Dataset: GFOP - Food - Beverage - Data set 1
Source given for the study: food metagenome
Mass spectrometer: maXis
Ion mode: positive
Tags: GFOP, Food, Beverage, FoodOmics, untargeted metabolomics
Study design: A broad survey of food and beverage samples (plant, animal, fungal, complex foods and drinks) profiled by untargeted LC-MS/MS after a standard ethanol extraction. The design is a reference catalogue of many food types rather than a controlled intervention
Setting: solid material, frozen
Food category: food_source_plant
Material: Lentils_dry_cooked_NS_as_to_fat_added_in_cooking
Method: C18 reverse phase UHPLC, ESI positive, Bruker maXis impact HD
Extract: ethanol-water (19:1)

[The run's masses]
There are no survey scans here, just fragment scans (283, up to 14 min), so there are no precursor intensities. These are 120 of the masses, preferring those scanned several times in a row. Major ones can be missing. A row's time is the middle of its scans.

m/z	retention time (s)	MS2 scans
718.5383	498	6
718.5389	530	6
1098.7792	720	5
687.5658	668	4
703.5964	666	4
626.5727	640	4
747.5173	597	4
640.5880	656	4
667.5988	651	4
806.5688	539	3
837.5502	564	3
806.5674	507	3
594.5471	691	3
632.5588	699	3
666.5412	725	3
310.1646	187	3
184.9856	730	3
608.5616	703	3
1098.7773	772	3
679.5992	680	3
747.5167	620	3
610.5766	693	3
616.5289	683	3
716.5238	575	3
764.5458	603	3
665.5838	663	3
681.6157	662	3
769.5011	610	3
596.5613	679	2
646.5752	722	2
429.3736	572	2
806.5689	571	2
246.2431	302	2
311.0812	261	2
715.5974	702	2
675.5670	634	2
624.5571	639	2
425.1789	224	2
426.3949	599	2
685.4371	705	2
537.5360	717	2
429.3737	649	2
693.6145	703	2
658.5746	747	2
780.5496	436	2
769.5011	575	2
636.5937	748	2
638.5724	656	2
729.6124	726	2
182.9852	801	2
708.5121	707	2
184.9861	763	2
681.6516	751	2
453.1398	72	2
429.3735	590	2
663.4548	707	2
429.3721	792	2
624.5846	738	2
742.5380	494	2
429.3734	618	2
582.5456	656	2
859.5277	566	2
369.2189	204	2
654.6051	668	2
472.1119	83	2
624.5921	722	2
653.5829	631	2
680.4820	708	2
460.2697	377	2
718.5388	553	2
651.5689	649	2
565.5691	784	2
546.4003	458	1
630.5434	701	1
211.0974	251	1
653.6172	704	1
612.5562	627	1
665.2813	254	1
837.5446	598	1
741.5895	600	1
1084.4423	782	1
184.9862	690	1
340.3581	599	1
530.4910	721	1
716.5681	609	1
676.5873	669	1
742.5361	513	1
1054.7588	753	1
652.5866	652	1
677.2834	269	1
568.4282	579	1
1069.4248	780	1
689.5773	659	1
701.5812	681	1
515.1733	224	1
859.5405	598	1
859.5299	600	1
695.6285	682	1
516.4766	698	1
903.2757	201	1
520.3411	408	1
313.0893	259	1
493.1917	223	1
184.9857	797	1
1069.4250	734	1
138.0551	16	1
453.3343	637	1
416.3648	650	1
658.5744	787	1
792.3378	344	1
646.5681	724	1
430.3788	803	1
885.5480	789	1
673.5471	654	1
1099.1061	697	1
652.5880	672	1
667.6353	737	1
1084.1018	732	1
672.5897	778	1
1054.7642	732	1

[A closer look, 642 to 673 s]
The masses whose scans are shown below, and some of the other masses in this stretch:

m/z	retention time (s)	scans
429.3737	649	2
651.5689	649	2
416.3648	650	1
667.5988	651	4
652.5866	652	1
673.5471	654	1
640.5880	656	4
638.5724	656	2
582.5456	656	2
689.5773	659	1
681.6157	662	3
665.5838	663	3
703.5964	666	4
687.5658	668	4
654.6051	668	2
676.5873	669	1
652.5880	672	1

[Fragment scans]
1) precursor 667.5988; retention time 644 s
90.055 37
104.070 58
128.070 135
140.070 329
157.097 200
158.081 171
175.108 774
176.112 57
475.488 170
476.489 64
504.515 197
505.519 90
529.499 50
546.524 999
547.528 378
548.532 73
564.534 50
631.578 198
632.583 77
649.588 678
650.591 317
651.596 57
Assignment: C40H79N2O5+; most likely C40H78N2O5 as [M+H]+. No structure assigned. Estimated probability 0.97.
Annotated peaks:
m/z 649.588 C40H77N2O4+
m/z 631.578 C40H75N2O3+
m/z 564.534 C36H70NO3+
m/z 546.524 C36H68NO2+
m/z 529.499 C31H65N2O4+
m/z 504.515 C34H66NO+
m/z 475.488 C33H63O+
m/z 175.108 C7H15N2O3+
m/z 158.081 C7H12NO3+
m/z 157.097 C7H13N2O2+
m/z 140.070 C7H10NO2+
m/z 128.070 C6H10NO2+
m/z 104.070 C4H10NO2+

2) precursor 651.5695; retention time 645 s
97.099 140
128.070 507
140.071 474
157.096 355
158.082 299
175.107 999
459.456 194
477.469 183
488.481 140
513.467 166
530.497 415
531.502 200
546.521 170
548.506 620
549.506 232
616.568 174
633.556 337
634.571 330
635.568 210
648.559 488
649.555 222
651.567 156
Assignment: Neutral losses: H2O to 633.556. Formula candidates: C39H75N2O5+ 0.67. Top candidate: [M+H]+ of C39H74N2O5. Under C39H75N2O5+: assigned product ions: 633.556 C39H73N2O4+, 548.506 C35H66NO3+, 546.521 C36H68NO2+, 530.497 C35H64NO2+, 513.467 C30H61N2O4+, 488.481 C33H62NO+, 477.469 C32H61O2+, 175.107 C7H15N2O3+, 158.082 C7H12NO3+, 140.071 C7H10NO2+, 128.070 C6H10NO2+. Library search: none.

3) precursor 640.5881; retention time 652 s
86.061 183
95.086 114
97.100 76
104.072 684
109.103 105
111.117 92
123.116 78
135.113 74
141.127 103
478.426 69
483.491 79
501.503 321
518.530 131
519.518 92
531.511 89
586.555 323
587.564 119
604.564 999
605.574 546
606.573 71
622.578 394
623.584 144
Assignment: C39H78NO5+; most likely C39H77NO5 as [M+H]+. No structure assigned. Estimated probability 0.86.
Annotated peaks:
m/z 622.578 C39H76NO4+
m/z 604.564 C39H74NO3+
m/z 587.564 C36H75O5+
m/z 586.555 C39H72NO2+
m/z 531.511 C36H67O2+
m/z 519.518 C35H67O2+
m/z 518.530 C35H68NO+
m/z 141.127 C9H17O+
m/z 123.116 C9H15+
m/z 111.117 C8H15+
m/z 109.103 C8H13+
m/z 104.072 C4H10NO2+
m/z 97.100 C7H13+
m/z 95.086 C7H11+
m/z 86.061 C4H8NO+

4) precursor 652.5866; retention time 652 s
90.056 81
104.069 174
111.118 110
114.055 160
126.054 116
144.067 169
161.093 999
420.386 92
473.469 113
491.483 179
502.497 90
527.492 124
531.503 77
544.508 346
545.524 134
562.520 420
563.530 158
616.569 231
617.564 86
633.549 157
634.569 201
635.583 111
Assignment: Best ion formula, uncertain: C40H78NO5+. Estimated probability 0.67.
Annotated peaks:
m/z 616.569 C40H74NO3+
m/z 562.520 C36H68NO3+
m/z 502.497 C34H64NO+
m/z 491.483 C33H63O2+
m/z 473.469 C33H61O+
m/z 420.386 C27H50NO2+
m/z 144.067 C6H10NO3+
m/z 126.054 C6H8NO2+
m/z 114.055 C5H8NO2+
m/z 111.118 C8H15+
m/z 90.056 C3H8NO2+

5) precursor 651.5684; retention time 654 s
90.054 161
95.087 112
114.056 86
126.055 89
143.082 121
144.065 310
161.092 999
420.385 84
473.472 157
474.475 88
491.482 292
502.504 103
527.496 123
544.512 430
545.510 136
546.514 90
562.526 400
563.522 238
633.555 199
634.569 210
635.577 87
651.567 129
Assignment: Neutral losses: H2O to 633.555. Formula candidates: C39H75N2O5+ 0.90. Top candidate: [M+H]+ of C39H74N2O5. Under C39H75N2O5+: assigned ions: 633.555 C39H73N2O4+, 545.510 C33H69O5+, 544.512 C36H66NO2+, 491.482 C33H63O2+, 420.385 C27H50NO2+, 161.092 C6H13N2O3+, 144.065 C6H10NO3+, 143.082 C6H11N2O2+, 126.055 C6H8NO2+, 114.056 C5H8NO2+, 95.087 C7H11+, 90.054 C3H8NO2+. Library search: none.

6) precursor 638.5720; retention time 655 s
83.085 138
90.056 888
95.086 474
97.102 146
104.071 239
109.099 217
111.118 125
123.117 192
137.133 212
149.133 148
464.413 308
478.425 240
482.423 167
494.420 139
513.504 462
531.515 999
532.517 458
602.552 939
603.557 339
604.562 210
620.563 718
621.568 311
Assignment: C39H76NO5+; most likely C39H75NO5 as [M+H]+. No structure assigned. Estimated probability 0.83.
Annotated peaks:
m/z 620.563 C39H74NO4+
m/z 602.552 C39H72NO3+
m/z 531.515 C36H67O2+
m/z 513.504 C36H65O+
m/z 494.420 C30H56NO4+
m/z 482.423 C29H56NO4+
m/z 478.425 C30H56NO3+
m/z 464.413 C29H54NO3+
m/z 149.133 C11H17+
m/z 137.133 C10H17+
m/z 123.117 C9H15+
m/z 111.118 C8H15+
m/z 104.071 C4H10NO2+
m/z 97.102 C7H13+
m/z 95.086 C7H11+
m/z 90.056 C3H8NO2+
m/z 83.085 C6H11+

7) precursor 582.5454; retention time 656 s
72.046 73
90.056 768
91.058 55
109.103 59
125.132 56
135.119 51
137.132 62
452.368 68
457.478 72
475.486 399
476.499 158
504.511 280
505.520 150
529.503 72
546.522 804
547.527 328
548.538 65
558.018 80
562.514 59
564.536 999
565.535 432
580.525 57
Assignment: C36H72NO4+; most likely C36H71NO4 as [M+H]+. No structure assigned. Estimated probability 0.92.
Annotated peaks:
m/z 564.536 C36H70NO3+
m/z 546.522 C36H68NO2+
m/z 529.503 C36H65O2+
m/z 504.511 C34H66NO+
m/z 475.486 C33H63O+
m/z 457.478 C33H61+
m/z 137.132 C10H17+
m/z 125.132 C9H17+
m/z 90.056 C3H8NO2+

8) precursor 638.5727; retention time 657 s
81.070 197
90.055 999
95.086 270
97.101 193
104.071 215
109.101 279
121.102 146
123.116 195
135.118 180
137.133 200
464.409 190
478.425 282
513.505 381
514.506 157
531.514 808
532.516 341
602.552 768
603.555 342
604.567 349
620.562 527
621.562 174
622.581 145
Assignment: C39H76NO5+; most likely C39H75NO5 as [M+H]+. No structure assigned. Estimated probability 0.83.
Annotated peaks:
m/z 620.562 C39H74NO4+
m/z 602.552 C39H72NO3+
m/z 531.514 C36H67O2+
m/z 513.505 C36H65O+
m/z 478.425 C30H56NO3+
m/z 464.409 C29H54NO3+
m/z 137.133 C10H17+
m/z 135.118 C10H15+
m/z 123.116 C9H15+
m/z 121.102 C9H13+
m/z 109.101 C8H13+
m/z 104.071 C4H10NO2+
m/z 97.101 C7H13+
m/z 95.086 C7H11+
m/z 90.055 C3H8NO2+
m/z 81.070 C6H9+

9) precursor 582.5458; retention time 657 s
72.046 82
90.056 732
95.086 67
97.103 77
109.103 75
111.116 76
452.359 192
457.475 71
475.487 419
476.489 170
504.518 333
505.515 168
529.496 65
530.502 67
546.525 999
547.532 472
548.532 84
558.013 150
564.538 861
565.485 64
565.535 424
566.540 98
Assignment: C36H72NO4+; most likely C36H71NO4 as [M+H]+. No structure assigned. Estimated probability 0.91.
Annotated peaks:
m/z 564.538 C36H70NO3+
m/z 546.525 C36H68NO2+
m/z 529.496 C36H65O2+
m/z 504.518 C34H66NO+
m/z 475.487 C33H63O+
m/z 457.475 C33H61+
m/z 97.103 C7H13+
m/z 95.086 C7H11+
m/z 90.056 C3H8NO2+

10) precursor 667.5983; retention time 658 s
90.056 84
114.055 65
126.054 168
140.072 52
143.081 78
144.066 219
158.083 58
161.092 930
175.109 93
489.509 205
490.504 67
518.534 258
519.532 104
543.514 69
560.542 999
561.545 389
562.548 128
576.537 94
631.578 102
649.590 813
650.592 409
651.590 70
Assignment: C40H79N2O5+; most likely C40H78N2O5 as [M+H]+. No structure assigned. Estimated probability 0.79.
Annotated peaks:
m/z 649.590 C40H77N2O4+
m/z 631.578 C40H75N2O3+
m/z 576.537 C37H70NO3+
m/z 560.542 C37H70NO2+
m/z 518.534 C35H68NO+
m/z 175.109 C7H15N2O3+
m/z 161.092 C6H13N2O3+
m/z 158.083 C7H12NO3+
m/z 144.066 C6H10NO3+
m/z 143.081 C6H11N2O2+
m/z 140.072 C7H10NO2+
m/z 126.054 C6H8NO2+
m/z 114.055 C5H8NO2+
m/z 90.056 C3H8NO2+

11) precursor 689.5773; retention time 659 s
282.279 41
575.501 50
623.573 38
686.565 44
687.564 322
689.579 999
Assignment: Best ion formula, uncertain: C40H78N2NaO5+. Another ion of the same compound would help confirm this.

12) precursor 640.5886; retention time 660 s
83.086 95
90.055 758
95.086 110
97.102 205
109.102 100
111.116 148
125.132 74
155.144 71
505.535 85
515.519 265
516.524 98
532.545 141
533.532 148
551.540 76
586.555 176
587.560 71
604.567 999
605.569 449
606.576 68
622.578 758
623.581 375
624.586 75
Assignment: Tentatively the lipid FA 36:0;O2 amide of beta-alanine (C39H77NO5, [M+H]+). Estimated probability 0.51.
Annotated peaks:
m/z 622.578 C39H76NO4+
m/z 604.567 C39H74NO3+
m/z 586.555 C39H72NO2+
m/z 551.540 C36H71O3+
m/z 533.532 C36H69O2+
m/z 532.545 C36H70NO+
m/z 515.519 C36H67O+
m/z 505.535 C35H69O+
m/z 155.144 C10H19O+
m/z 125.132 C9H17+
m/z 111.116 C8H15+
m/z 109.102 C8H13+
m/z 97.102 C7H13+
m/z 95.086 C7H11+
m/z 90.055 C3H8NO2+
m/z 83.086 C6H11+

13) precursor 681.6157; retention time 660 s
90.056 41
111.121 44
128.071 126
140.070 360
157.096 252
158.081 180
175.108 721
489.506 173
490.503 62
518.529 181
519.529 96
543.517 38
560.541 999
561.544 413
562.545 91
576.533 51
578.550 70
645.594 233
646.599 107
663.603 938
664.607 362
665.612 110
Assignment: C41H81N2O5+; most likely C41H80N2O5 as [M+H]+. No structure assigned. Estimated probability 0.95.
Annotated peaks:
m/z 663.603 C41H79N2O4+
m/z 645.594 C41H77N2O3+
m/z 578.550 C37H72NO3+
m/z 576.533 C37H70NO3+
m/z 560.541 C37H70NO2+
m/z 519.529 C34H67N2O+
m/z 518.529 C35H68NO+
m/z 490.503 C33H64NO+
m/z 489.506 C34H65O+
m/z 175.108 C7H15N2O3+
m/z 158.081 C7H12NO3+
m/z 140.070 C7H10NO2+
m/z 128.071 C6H10NO2+
m/z 90.056 C3H8NO2+

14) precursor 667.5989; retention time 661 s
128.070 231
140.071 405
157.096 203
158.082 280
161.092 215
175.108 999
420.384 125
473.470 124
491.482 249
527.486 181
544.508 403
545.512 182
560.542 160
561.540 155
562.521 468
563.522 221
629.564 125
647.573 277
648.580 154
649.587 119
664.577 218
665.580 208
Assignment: Best ion formula, uncertain: C40H79N2O5+. Estimated probability 0.55.
Annotated peaks:
m/z 649.587 C40H77N2O4+
m/z 562.521 C36H68NO3+
m/z 561.540 C36H69N2O2+
m/z 560.542 C37H70NO2+
m/z 491.482 C33H63O2+
m/z 420.384 C27H50NO2+
m/z 175.108 C7H15N2O3+
m/z 161.092 C6H13N2O3+
m/z 158.082 C7H12NO3+
m/z 157.096 C7H13N2O2+
m/z 140.071 C7H10NO2+
m/z 128.070 C6H10NO2+

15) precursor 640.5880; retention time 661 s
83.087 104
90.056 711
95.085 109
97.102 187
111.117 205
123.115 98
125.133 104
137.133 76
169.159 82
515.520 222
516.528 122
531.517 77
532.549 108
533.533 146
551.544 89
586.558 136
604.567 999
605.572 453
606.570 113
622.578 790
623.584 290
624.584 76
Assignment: Tentatively the lipid FA 36:0;O2 amide of beta-alanine (C39H77NO5, [M+H]+). Estimated probability 0.51.
Annotated peaks:
m/z 622.578 C39H76NO4+
m/z 604.567 C39H74NO3+
m/z 586.558 C39H72NO2+
m/z 533.533 C36H69O2+
m/z 532.549 C36H70NO+
m/z 531.517 C36H67O2+
m/z 515.520 C36H67O+
m/z 169.159 C11H21O+
m/z 137.133 C10H17+
m/z 125.133 C9H17+
m/z 111.117 C8H15+
m/z 97.102 C7H13+
m/z 95.085 C7H11+
m/z 90.056 C3H8NO2+

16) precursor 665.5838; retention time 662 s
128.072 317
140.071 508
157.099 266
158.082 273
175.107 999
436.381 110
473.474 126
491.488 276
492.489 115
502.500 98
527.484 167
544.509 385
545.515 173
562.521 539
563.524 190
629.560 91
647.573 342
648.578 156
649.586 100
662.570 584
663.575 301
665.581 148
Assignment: Best ion formula, uncertain: C40H77N2O5+. Estimated probability 0.69.
Annotated peaks:
m/z 647.573 C40H75N2O4+
m/z 629.560 C40H73N2O3+
m/z 562.521 C36H68NO3+
m/z 544.509 C36H66NO2+
m/z 502.500 C34H64NO+
m/z 473.474 C33H61O+
m/z 436.381 C27H50NO3+
m/z 175.107 C7H15N2O3+
m/z 158.082 C7H12NO3+
m/z 157.099 C7H13N2O2+
m/z 140.071 C7H10NO2+
m/z 128.072 C6H10NO2+

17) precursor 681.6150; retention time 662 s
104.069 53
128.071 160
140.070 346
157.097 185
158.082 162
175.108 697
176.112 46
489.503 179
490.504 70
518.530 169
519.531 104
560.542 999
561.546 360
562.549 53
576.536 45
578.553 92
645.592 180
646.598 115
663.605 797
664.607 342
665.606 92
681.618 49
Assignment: C41H81N2O5+; most likely C41H80N2O5 as [M+H]+. No structure assigned. Estimated probability 0.95.
Annotated peaks:
m/z 681.618 precursor
m/z 663.605 C41H79N2O4+
m/z 645.592 C41H77N2O3+
m/z 578.553 C37H72NO3+
m/z 576.536 C37H70NO3+
m/z 560.542 C37H70NO2+
m/z 518.530 C35H68NO+
m/z 489.503 C34H65O+
m/z 175.108 C7H15N2O3+
m/z 158.082 C7H12NO3+
m/z 157.097 C7H13N2O2+
m/z 140.070 C7H10NO2+
m/z 128.071 C6H10NO2+

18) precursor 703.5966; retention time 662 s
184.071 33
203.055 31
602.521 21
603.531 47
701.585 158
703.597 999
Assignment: Elutes with scan 13, and together they fit one molecule, C41H80N2O5, as [M+H]+ there and [M+Na]+ here. That would make the ion C41H80N2NaO5+.

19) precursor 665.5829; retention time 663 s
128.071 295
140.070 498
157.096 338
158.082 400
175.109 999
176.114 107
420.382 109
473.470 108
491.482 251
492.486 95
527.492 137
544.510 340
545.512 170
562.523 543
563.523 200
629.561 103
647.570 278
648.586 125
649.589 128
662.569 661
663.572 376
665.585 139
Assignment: Best ion formula, uncertain: C40H77N2O5+. Estimated probability 0.69.
Annotated peaks:
m/z 665.585 precursor
m/z 647.570 C40H75N2O4+
m/z 629.561 C40H73N2O3+
m/z 544.510 C36H66NO2+
m/z 491.482 C33H63O2+
m/z 420.382 C27H50NO2+
m/z 175.109 C7H15N2O3+
m/z 158.082 C7H12NO3+
m/z 157.096 C7H13N2O2+
m/z 140.070 C7H10NO2+
m/z 128.071 C6H10NO2+

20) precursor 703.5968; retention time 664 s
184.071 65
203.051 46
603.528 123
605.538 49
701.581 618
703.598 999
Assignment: Elutes with scan 13, and the two masses fit one molecule, C41H80N2O5, as [M+H]+ there and [M+Na]+ here. So this ion is probably C41H80N2NaO5+.

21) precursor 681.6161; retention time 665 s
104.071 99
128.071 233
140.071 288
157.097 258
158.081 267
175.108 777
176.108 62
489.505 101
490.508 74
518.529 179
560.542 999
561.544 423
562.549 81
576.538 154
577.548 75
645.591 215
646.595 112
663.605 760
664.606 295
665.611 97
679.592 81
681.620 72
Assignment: C41H81N2O5+; most likely C41H80N2O5 as [M+H]+. No structure assigned. Estimated probability 0.95.
Annotated peaks:
m/z 681.620 precursor
m/z 663.605 C41H79N2O4+
m/z 645.591 C41H77N2O3+
m/z 577.548 C40H69N2+
m/z 576.538 C37H70NO3+
m/z 560.542 C37H70NO2+
m/z 518.529 C35H68NO+
m/z 489.505 C34H65O+
m/z 176.108 C11H14NO+
m/z 175.108 C7H15N2O3+
m/z 158.081 C7H12NO3+
m/z 157.097 C7H13N2O2+
m/z 140.071 C7H10NO2+
m/z 128.071 C6H10NO2+
m/z 104.071 C4H10NO2+

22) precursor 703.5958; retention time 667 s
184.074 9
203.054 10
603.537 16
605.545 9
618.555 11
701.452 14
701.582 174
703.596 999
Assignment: Comes out with scan 13, and the two masses fit one molecule, C41H80N2O5, as [M+H]+ there and [M+Na]+ here. The ion is then C41H80N2NaO5+.

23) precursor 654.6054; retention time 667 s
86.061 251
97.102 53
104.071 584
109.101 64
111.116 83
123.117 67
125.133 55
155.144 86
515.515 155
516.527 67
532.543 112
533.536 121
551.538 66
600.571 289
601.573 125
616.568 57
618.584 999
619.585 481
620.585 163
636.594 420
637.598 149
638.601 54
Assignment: C40H80NO5+; most likely C40H79NO5 as [M+H]+. No structure assigned. Estimated probability 0.98.
Annotated peaks:
m/z 636.594 C40H78NO4+
m/z 618.584 C40H76NO3+
m/z 600.571 C40H74NO2+
m/z 551.538 C36H71O3+
m/z 532.543 C36H70NO+
m/z 155.144 C10H19O+
m/z 125.133 C9H17+
m/z 123.117 C9H15+
m/z 111.116 C8H15+
m/z 109.101 C8H13+
m/z 104.071 C4H10NO2+
m/z 97.102 C7H13+
m/z 86.061 C4H8NO+

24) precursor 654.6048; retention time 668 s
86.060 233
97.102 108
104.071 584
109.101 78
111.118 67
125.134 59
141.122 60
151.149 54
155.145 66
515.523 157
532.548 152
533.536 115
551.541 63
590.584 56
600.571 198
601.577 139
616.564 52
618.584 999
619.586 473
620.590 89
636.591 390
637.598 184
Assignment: C40H80NO5+; most likely C40H79NO5 as [M+H]+. No structure assigned. Estimated probability 0.98.
Annotated peaks:
m/z 636.591 C40H78NO4+
m/z 618.584 C40H76NO3+
m/z 601.577 C37H77O5+
m/z 600.571 C40H74NO2+
m/z 590.584 C39H76NO2+
m/z 551.541 C36H71O3+
m/z 532.548 C36H70NO+
m/z 151.149 C11H19+
m/z 125.134 C9H17+
m/z 111.118 C8H15+
m/z 109.101 C8H13+
m/z 104.071 C4H10NO2+
m/z 97.102 C7H13+
m/z 86.060 C4H8NO+

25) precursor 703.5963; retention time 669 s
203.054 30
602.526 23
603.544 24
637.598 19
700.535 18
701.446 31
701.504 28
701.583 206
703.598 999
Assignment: Comes out with scan 13, and the two masses fit one molecule, C41H80N2O5, as [M+H]+ there and [M+Na]+ here. The ion is then C41H80N2NaO5+.

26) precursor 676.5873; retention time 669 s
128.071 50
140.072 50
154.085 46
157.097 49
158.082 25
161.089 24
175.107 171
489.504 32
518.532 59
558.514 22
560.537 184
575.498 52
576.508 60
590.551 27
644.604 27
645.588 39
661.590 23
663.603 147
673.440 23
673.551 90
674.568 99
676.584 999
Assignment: Comes out with scan 23, and together they fit one molecule, C40H79NO5, as [M+H]+ there and [M+Na]+ here. The ion is then C40H79NNaO5+.

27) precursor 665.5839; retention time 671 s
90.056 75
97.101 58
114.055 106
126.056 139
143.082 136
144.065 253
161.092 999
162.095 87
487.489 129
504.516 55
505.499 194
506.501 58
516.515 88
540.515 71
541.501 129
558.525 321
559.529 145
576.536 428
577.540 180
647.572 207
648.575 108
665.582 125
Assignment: Best ion formula, uncertain: C40H77N2O5+. Estimated probability 0.69.
Annotated peaks:
m/z 665.582 precursor
m/z 647.572 C40H75N2O4+
m/z 576.536 C37H70NO3+
m/z 558.525 C37H68NO2+
m/z 541.501 C37H65O2+
m/z 540.515 C37H66NO+
m/z 516.515 C35H66NO+
m/z 505.499 C34H65O2+
m/z 504.516 C34H66NO+
m/z 487.489 C34H63O+
m/z 161.092 C6H13N2O3+
m/z 144.065 C6H10NO3+
m/z 143.082 C6H11N2O2+
m/z 126.056 C6H8NO2+
m/z 114.055 C5H8NO2+
m/z 97.101 C7H13+
m/z 90.056 C3H8NO2+

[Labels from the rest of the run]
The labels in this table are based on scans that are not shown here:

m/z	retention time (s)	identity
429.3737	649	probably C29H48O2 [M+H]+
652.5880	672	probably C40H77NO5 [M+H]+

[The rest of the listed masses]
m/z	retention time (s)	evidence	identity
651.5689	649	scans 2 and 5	unlabelled
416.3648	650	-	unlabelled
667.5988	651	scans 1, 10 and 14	probably C40H78N2O5 [M+H]+
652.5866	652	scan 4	tentatively C40H78NO5+
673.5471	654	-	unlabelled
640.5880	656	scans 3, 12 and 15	tentatively FA 36:0;O2 amide of beta-alanine, C39H77NO5 [M+H]+
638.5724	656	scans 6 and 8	probably C39H75NO5 [M+H]+
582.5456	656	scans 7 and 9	probably C36H71NO4 [M+H]+
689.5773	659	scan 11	tentatively C40H78N2NaO5+
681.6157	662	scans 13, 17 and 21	probably C41H80N2O5 [M+H]+
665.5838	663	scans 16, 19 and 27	tentatively C40H77N2O5+
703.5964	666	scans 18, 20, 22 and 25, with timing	probably [M+Na]+ of the molecule that gives 681.6157 (C41H80N2O5)
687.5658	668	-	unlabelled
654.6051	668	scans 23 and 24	probably C40H79NO5 [M+H]+
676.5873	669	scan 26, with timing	probably [M+Na]+ of the molecule that gives 654.6051 (C40H79NO5)

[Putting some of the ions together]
- At 662 s, 2 masses probably come from one molecule, C41H80N2O5: 681.6157 [M+H]+ and 703.5964 [M+Na]+.
- At 668 s, 2 masses probably come from one molecule, C40H79NO5: 654.6051 [M+H]+ and 676.5873 [M+Na]+.